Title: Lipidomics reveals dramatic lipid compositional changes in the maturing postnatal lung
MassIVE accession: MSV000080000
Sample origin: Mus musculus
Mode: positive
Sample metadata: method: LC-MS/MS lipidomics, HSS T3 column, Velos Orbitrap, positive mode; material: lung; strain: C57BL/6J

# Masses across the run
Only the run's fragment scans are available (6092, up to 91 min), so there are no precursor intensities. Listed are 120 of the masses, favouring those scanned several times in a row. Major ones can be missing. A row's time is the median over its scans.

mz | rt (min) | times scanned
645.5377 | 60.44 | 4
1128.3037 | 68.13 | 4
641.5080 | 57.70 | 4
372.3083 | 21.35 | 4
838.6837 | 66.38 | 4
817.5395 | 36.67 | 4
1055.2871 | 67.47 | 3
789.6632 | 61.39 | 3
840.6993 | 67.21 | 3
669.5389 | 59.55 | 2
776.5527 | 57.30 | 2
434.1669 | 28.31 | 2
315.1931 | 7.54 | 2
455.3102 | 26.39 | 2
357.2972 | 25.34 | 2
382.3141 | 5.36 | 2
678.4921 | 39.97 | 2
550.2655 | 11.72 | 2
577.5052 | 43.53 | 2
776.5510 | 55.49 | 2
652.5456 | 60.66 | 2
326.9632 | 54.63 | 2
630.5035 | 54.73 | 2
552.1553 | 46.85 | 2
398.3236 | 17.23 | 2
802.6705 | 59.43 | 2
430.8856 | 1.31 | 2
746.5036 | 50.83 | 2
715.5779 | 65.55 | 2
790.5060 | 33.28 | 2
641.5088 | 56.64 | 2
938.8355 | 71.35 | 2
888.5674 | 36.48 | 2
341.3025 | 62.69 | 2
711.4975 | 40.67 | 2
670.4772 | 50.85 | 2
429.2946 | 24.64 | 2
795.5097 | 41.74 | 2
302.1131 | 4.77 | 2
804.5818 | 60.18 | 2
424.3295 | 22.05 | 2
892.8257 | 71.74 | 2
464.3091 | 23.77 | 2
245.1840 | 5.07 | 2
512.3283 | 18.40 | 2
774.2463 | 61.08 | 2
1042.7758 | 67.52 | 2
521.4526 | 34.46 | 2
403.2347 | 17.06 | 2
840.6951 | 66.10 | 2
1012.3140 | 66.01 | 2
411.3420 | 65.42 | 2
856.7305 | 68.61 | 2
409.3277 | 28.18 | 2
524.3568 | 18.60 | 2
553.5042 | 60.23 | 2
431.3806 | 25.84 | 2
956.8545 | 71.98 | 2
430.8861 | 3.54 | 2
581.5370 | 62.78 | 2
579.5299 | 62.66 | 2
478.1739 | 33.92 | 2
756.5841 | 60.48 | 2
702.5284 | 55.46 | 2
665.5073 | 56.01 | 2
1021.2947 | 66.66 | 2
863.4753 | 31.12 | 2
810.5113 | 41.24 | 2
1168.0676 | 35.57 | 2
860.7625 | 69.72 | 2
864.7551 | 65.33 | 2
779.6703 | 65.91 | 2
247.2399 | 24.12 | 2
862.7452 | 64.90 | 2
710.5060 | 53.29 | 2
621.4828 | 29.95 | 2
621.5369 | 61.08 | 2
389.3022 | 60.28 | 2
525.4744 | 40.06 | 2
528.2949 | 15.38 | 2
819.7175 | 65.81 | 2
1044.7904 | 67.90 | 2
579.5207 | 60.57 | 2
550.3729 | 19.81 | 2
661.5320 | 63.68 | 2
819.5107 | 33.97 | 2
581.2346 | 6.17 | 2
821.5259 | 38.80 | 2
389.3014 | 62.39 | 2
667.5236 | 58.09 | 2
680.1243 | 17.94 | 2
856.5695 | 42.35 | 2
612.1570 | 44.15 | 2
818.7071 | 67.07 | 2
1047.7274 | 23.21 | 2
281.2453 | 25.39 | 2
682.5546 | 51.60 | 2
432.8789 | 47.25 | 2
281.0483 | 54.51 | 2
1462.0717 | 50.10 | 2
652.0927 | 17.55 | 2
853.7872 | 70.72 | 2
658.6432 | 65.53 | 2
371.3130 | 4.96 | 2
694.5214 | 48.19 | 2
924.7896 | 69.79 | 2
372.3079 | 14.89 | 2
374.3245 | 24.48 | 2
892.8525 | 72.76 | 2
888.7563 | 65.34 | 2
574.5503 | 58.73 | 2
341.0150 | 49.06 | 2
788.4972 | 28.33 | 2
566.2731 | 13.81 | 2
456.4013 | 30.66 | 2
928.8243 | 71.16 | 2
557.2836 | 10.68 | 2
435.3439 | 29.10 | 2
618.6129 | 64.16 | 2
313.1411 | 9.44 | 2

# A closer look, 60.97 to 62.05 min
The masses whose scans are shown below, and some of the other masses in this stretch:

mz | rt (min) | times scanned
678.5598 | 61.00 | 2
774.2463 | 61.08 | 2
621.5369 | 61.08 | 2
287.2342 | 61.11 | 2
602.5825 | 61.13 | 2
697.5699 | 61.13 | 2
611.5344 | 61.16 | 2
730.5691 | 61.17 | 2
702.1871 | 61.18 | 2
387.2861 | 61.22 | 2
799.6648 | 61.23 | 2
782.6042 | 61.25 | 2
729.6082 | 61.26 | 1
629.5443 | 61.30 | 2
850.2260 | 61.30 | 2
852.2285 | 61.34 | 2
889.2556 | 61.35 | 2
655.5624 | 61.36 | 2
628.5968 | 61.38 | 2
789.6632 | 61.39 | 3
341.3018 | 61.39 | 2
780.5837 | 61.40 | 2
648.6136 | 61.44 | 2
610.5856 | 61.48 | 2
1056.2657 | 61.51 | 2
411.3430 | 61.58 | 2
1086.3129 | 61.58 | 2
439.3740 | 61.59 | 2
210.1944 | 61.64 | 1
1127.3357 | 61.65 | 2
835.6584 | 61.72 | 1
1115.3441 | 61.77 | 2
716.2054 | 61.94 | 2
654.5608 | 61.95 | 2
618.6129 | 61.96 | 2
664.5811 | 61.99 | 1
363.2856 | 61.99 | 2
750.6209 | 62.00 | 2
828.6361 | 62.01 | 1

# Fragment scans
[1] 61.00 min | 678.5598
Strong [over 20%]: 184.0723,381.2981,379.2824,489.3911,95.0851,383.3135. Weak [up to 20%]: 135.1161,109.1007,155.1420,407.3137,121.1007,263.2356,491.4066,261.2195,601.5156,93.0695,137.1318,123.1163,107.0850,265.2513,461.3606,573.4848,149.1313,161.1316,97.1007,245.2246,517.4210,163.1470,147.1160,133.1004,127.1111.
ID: triacylglycerol; TG 38:3; C41H72O6; [M+NH4]+.
Peak assignments:
601.5156 C39H69O4+ (C2H7NO2 lost)
573.4848 C37H65O4+
517.4210 C33H57O4+
491.4066 C31H55O4+
489.3911 C31H53O4+
461.3606 C29H49O4+
407.3137 C25H43O4+
383.3135 C23H43O4+
381.2981 C23H41O4+
379.2824 C23H39O4+
265.2513 C18H33O+
263.2356 C18H31O+
261.2195 C18H29O+
245.2246 C18H29+
163.1470 C12H19+
161.1316 C12H17+
155.1420 C10H19O+
149.1313 C11H17+
147.1160 C11H15+
137.1318 C10H17+
135.1161 C10H15+
133.1004 C10H13+
127.1111 C8H15O+
123.1163 C9H15+
121.1007 C9H13+
109.1007 C8H13+
107.0850 C8H11+
97.1007 C7H13+
95.0851 C7H11+
93.0695 C7H9+

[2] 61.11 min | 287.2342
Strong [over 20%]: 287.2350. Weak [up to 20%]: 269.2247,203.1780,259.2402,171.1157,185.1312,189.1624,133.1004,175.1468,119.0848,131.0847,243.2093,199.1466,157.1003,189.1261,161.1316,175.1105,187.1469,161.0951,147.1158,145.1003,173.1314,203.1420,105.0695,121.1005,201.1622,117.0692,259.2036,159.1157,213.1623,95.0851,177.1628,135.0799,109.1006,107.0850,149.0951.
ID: Composition C20H31O+; not identified further. Estimated probability 1.00.
Peak assignments:
287.2350 C20H31O+ (precursor)
269.2247 C20H29+ (H2O lost)
259.2402 C19H31+ (CO lost)
259.2036 C18H27O+ (C2H4 lost)
243.2093 C18H27+ (C2H4O lost)
213.1623 C16H21+ (C4H10O lost)
203.1780 C15H23+ (C5H8O lost)
203.1420 C14H19O+ (C6H12 lost)
201.1622 C15H21+ (C5H10O lost)
199.1466 C15H19+ (C5H12O lost)
189.1624 C14H21+ (C6H10O lost)
189.1261 C13H17O+ (C7H14 lost)
187.1469 C14H19+
185.1312 C14H17+
177.1628 C13H21+
175.1468 C13H19+
175.1105 C12H15O+
173.1314 C13H17+
171.1157 C13H15+
161.1316 C12H17+
161.0951 C11H13O+
159.1157 C12H15+
157.1003 C12H13+
149.0951 C10H13O+
147.1158 C11H15+
145.1003 C11H13+
135.0799 C9H11O+
133.1004 C10H13+
131.0847 C10H11+
121.1005 C9H13+
119.0848 C9H11+
117.0692 C9H9+
109.1006 C8H13+
107.0850 C8H11+
105.0695 C8H9+
95.0851 C7H11+

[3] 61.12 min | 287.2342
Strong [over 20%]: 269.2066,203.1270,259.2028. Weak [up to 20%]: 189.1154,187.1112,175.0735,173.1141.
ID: Composition C20H31O+; not identified further. A better scan would help confirm this. Some main peaks are unassigned, so the spectrum may be mixed.

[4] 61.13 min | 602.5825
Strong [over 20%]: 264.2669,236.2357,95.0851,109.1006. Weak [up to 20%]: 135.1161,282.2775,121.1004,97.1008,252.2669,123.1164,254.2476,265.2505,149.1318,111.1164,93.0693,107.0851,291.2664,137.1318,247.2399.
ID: Lipid: Cer 40:2;O2 (C40H77NO3, [M+H-H2O]+). Sum composition; the individual chains are not resolved.
Peak assignments:
291.2664 C20H35O+
282.2775 C18H36NO+
265.2505 C18H33O+
264.2669 C18H34N+
252.2669 C17H34N+
247.2399 C18H31+
236.2357 C16H30N+
149.1318 C11H17+
137.1318 C10H17+
135.1161 C10H15+
123.1164 C9H15+
121.1004 C9H13+
111.1164 C8H15+
109.1006 C8H13+
107.0851 C8H11+
97.1008 C7H13+
95.0851 C7H11+
93.0693 C7H9+

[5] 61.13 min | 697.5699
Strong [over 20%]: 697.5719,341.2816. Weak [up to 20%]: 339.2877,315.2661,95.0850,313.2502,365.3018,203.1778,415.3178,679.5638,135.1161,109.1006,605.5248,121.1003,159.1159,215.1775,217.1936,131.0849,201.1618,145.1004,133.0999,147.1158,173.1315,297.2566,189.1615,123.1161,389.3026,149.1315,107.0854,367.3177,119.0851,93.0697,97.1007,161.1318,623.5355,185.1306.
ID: Ion C45H77O5+, likely [M+H]+ of C45H76O5; structure open. Estimated probability 0.77.
Peak assignments:
697.5719 C45H77O5+ (precursor)
679.5638 C45H75O4+ (H2O lost)
623.5355 C42H71O3+ (C3H6O2 lost)
605.5248 C42H69O2+ (C3H8O3 lost)
415.3178 C27H43O3+
389.3026 C25H41O3+
367.3177 C23H43O3+
365.3018 C23H41O3+
341.2816 C24H37O+
339.2877 C21H39O3+
315.2661 C22H35O+
313.2502 C22H33O+
297.2566 C22H33+
217.1936 C16H25+
215.1775 C16H23+
203.1778 C15H23+
201.1618 C15H21+
185.1306 C14H17+
173.1315 C13H17+
161.1318 C12H17+
159.1159 C12H15+
149.1315 C11H17+
147.1158 C11H15+
145.1004 C11H13+
135.1161 C10H15+
133.0999 C10H13+
131.0849 C10H11+
123.1161 C9H15+
121.1003 C9H13+
119.0851 C9H11+
109.1006 C8H13+
107.0854 C8H11+
97.1007 C7H13+
95.0850 C7H11+
93.0697 C7H9+

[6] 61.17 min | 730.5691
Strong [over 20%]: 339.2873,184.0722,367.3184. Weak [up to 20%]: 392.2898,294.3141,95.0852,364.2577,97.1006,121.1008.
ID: Composition C41H81NO7P+; not identified further. Estimated probability 0.91.
Peak assignments:
392.2898 C20H43NO4P+
367.3184 C23H43O3+
364.2577 C18H39NO4P+
339.2873 C21H39O3+
294.3141 C20H40N+
184.0722 C5H15NO4P+
121.1008 C9H13+
97.1006 C7H13+
95.0852 C7H11+

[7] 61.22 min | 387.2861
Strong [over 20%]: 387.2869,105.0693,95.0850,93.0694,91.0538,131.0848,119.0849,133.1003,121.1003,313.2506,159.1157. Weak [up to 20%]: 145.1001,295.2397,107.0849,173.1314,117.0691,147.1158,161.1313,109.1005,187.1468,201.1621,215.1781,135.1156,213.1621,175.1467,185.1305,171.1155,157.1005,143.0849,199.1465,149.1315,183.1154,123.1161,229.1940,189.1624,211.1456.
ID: Composition C25H39O3+; not identified further. Estimated probability 0.99.
Peak assignments:
387.2869 C25H39O3+ (precursor)
313.2506 C22H33O+ (C3H6O2 lost)
295.2397 C22H31+ (C3H8O3 lost)
229.1940 C17H25+
215.1781 C16H23+
213.1621 C16H21+
201.1621 C15H21+
199.1465 C15H19+
189.1624 C14H21+
187.1468 C14H19+
185.1305 C14H17+
183.1154 C14H15+
175.1467 C13H19+
173.1314 C13H17+
171.1155 C13H15+
161.1313 C12H17+
159.1157 C12H15+
157.1005 C12H13+
149.1315 C11H17+
147.1158 C11H15+
145.1001 C11H13+
143.0849 C11H11+
135.1156 C10H15+
133.1003 C10H13+
131.0848 C10H11+
123.1161 C9H15+
121.1003 C9H13+
119.0849 C9H11+
117.0691 C9H9+
109.1005 C8H13+
107.0849 C8H11+
105.0693 C8H9+
95.0850 C7H11+
93.0694 C7H9+
91.0538 C7H7+

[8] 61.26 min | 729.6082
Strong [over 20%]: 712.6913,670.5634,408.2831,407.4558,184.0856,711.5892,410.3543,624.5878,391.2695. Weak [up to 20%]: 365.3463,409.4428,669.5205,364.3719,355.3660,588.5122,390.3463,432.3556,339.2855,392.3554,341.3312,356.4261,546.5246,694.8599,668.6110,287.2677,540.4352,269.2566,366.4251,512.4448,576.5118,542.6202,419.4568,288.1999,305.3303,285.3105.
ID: Ion formula probably C45H81N2O5+. This ion alone may not settle the call.

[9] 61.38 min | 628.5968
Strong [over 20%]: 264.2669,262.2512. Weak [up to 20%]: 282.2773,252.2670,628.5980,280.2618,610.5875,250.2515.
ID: ceramide; Cer 42:3;O2; C42H79NO3; [M+H-H2O]+.
Peak assignments:
628.5980 C42H78NO2+ (precursor)
610.5875 C42H76NO+ (H2O lost)
282.2773 C18H36NO+
280.2618 C18H34NO+
264.2669 C18H34N+
262.2512 C18H32N+
252.2670 C17H34N+
250.2515 C17H32N+

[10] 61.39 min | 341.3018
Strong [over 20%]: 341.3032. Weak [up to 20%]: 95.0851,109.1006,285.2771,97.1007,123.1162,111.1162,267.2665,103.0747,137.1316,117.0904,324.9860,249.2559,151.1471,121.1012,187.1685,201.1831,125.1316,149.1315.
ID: Composition C21H41O3+; not identified further. Estimated probability 1.00.
Peak assignments:
341.3032 C21H41O3+ (precursor)
285.2771 C18H37O2+ (C3H4O lost)
267.2665 C18H35O+ (C3H6O2 lost)
249.2559 C18H33+ (C3H8O3 lost)
201.1831 C12H25O2+
187.1685 C11H23O2+
151.1471 C11H19+
149.1315 C11H17+
137.1316 C10H17+
125.1316 C9H17+
123.1162 C9H15+
121.1012 C9H13+
117.0904 C6H13O2+
111.1162 C8H15+
109.1006 C8H13+
103.0747 C5H11O2+
97.1007 C7H13+
95.0851 C7H11+

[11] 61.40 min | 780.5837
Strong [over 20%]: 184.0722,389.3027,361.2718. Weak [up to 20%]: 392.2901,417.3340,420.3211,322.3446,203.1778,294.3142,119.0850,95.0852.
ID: Composition C45H83NO7P+; not identified further. Estimated probability 1.00. Likely class: Glycerophospholipids.
Peak assignments:
420.3211 C22H47NO4P+
417.3340 C27H45O3+
392.2901 C20H43NO4P+
389.3027 C25H41O3+
361.2718 C23H37O3+
322.3446 C22H44N+
294.3142 C20H40N+
203.1778 C15H23+
184.0722 C5H15NO4P+
119.0850 C9H11+
95.0852 C7H11+

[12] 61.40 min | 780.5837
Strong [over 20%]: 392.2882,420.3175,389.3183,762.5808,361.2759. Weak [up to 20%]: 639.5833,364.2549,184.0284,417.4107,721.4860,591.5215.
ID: Ion formula probably C45H83NO7P+. Estimated probability 0.83.
Peak assignments:
392.2882 C24H40O4+•
389.3183 C29H41+
361.2759 C26H35N+•

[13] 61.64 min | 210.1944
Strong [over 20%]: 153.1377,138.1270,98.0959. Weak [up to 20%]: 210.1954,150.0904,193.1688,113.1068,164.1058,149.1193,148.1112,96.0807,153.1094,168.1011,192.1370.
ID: Ion C12H24N3+, likely [M+H]+ of C12H23N3; structure open. Estimated probability 0.85.
Peak assignments:
210.1954 C12H24N3+ (precursor)
193.1688 C12H21N2+ (NH3 lost)
153.1377 C9H17N2+ (C3H7N lost)
138.1270 C9H16N+ (C3H8N2 lost)
113.1068 C6H13N2+ (C6H11N lost)
98.0959 C6H12N+
96.0807 C6H10N+

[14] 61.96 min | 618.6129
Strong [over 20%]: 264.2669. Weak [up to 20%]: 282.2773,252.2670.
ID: Fragments are those of a ceramide. Mass fits Cer 18:1;O2/23:0, C41H81NO3, as [M+H-H2O]+.
Peak assignments:
282.2773 C18H36NO+
264.2669 C18H34N+
252.2670 C17H34N+

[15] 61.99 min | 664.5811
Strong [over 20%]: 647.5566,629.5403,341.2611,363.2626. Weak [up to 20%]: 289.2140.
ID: Ion formula probably C41H78NO5+.
Peak assignments:
647.5566 C41H75O5+ (NH3 lost)
289.2140 C19H29O2+

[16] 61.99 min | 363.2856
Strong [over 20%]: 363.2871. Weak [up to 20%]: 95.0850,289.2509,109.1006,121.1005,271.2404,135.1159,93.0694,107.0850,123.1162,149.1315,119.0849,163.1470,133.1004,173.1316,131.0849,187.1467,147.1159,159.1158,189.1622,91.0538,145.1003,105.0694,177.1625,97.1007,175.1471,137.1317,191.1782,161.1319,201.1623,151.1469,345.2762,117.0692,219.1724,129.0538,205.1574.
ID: Composition C23H39O3+; not identified further. Estimated probability 1.00.
Peak assignments:
363.2871 C23H39O3+ (precursor)
345.2762 C23H37O2+ (H2O lost)
289.2509 C20H33O+ (C3H6O2 lost)
271.2404 C20H31+ (C3H8O3 lost)
219.1724 C15H23O+
205.1574 C14H21O+
201.1623 C15H21+
191.1782 C14H23+
189.1622 C14H21+
187.1467 C14H19+
177.1625 C13H21+
175.1471 C13H19+
173.1316 C13H17+
163.1470 C12H19+
161.1319 C12H17+
159.1158 C12H15+
151.1469 C11H19+
149.1315 C11H17+
147.1159 C11H15+
145.1003 C11H13+
137.1317 C10H17+
135.1159 C10H15+
133.1004 C10H13+
131.0849 C10H11+
129.0538 C6H9O3+
123.1162 C9H15+
121.1005 C9H13+
119.0849 C9H11+
117.0692 C9H9+
109.1006 C8H13+
107.0850 C8H11+
105.0694 C8H9+
97.1007 C7H13+
95.0850 C7H11+
93.0694 C7H9+
91.0538 C7H7+

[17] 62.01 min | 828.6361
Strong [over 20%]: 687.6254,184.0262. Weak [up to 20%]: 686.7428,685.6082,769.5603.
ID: PE 42:2, C47H90NO8P, [M+H]+; phosphatidylethanolamine by its class-specific fragments. Sum composition; the individual chains are not resolved.
Peak assignments:
687.6254 C45H83O4+
685.6082 C45H81O4+

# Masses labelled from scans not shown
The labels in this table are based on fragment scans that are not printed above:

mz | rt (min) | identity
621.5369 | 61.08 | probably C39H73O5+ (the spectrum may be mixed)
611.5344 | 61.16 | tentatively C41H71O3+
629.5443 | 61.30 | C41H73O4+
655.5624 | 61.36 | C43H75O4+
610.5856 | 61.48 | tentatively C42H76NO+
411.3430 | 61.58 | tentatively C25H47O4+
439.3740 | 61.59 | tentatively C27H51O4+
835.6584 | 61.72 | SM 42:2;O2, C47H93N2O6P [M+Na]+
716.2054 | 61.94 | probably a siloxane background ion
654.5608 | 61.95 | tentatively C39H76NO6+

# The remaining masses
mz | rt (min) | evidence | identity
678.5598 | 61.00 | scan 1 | TG 38:3, C41H72O6 [M+NH4]+
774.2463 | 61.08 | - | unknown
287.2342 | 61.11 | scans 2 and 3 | C20H31O+
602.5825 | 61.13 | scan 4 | Cer 40:2;O2, C40H77NO3 [M+H-H2O]+
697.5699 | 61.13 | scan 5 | probably C45H76O5 [M+H]+
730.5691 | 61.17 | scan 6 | C41H81NO7P+
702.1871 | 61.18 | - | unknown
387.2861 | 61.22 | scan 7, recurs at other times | C25H39O3+ (perhaps background, or a peak's tail)
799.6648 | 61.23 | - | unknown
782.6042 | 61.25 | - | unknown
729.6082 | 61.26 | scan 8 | tentatively C45H81N2O5+
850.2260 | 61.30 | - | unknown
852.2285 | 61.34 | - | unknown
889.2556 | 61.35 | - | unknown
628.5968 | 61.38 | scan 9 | Cer 42:3;O2, C42H79NO3 [M+H-H2O]+
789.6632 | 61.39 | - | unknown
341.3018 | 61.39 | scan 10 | C21H41O3+
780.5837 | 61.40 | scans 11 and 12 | C45H83NO7P+
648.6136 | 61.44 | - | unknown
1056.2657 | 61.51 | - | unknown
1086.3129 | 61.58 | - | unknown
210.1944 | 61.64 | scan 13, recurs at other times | probably C12H23N3 [M+H]+ (perhaps background, or a peak's tail)
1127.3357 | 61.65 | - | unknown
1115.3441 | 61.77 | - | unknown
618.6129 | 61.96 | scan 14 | Cer 18:1;O2/23:0, C41H81NO3 [M+H-H2O]+
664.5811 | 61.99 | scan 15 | tentatively C41H78NO5+
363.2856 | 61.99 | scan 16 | C23H39O3+
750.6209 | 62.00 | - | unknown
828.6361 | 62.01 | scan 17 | PE 42:2, C47H90NO8P [M+H]+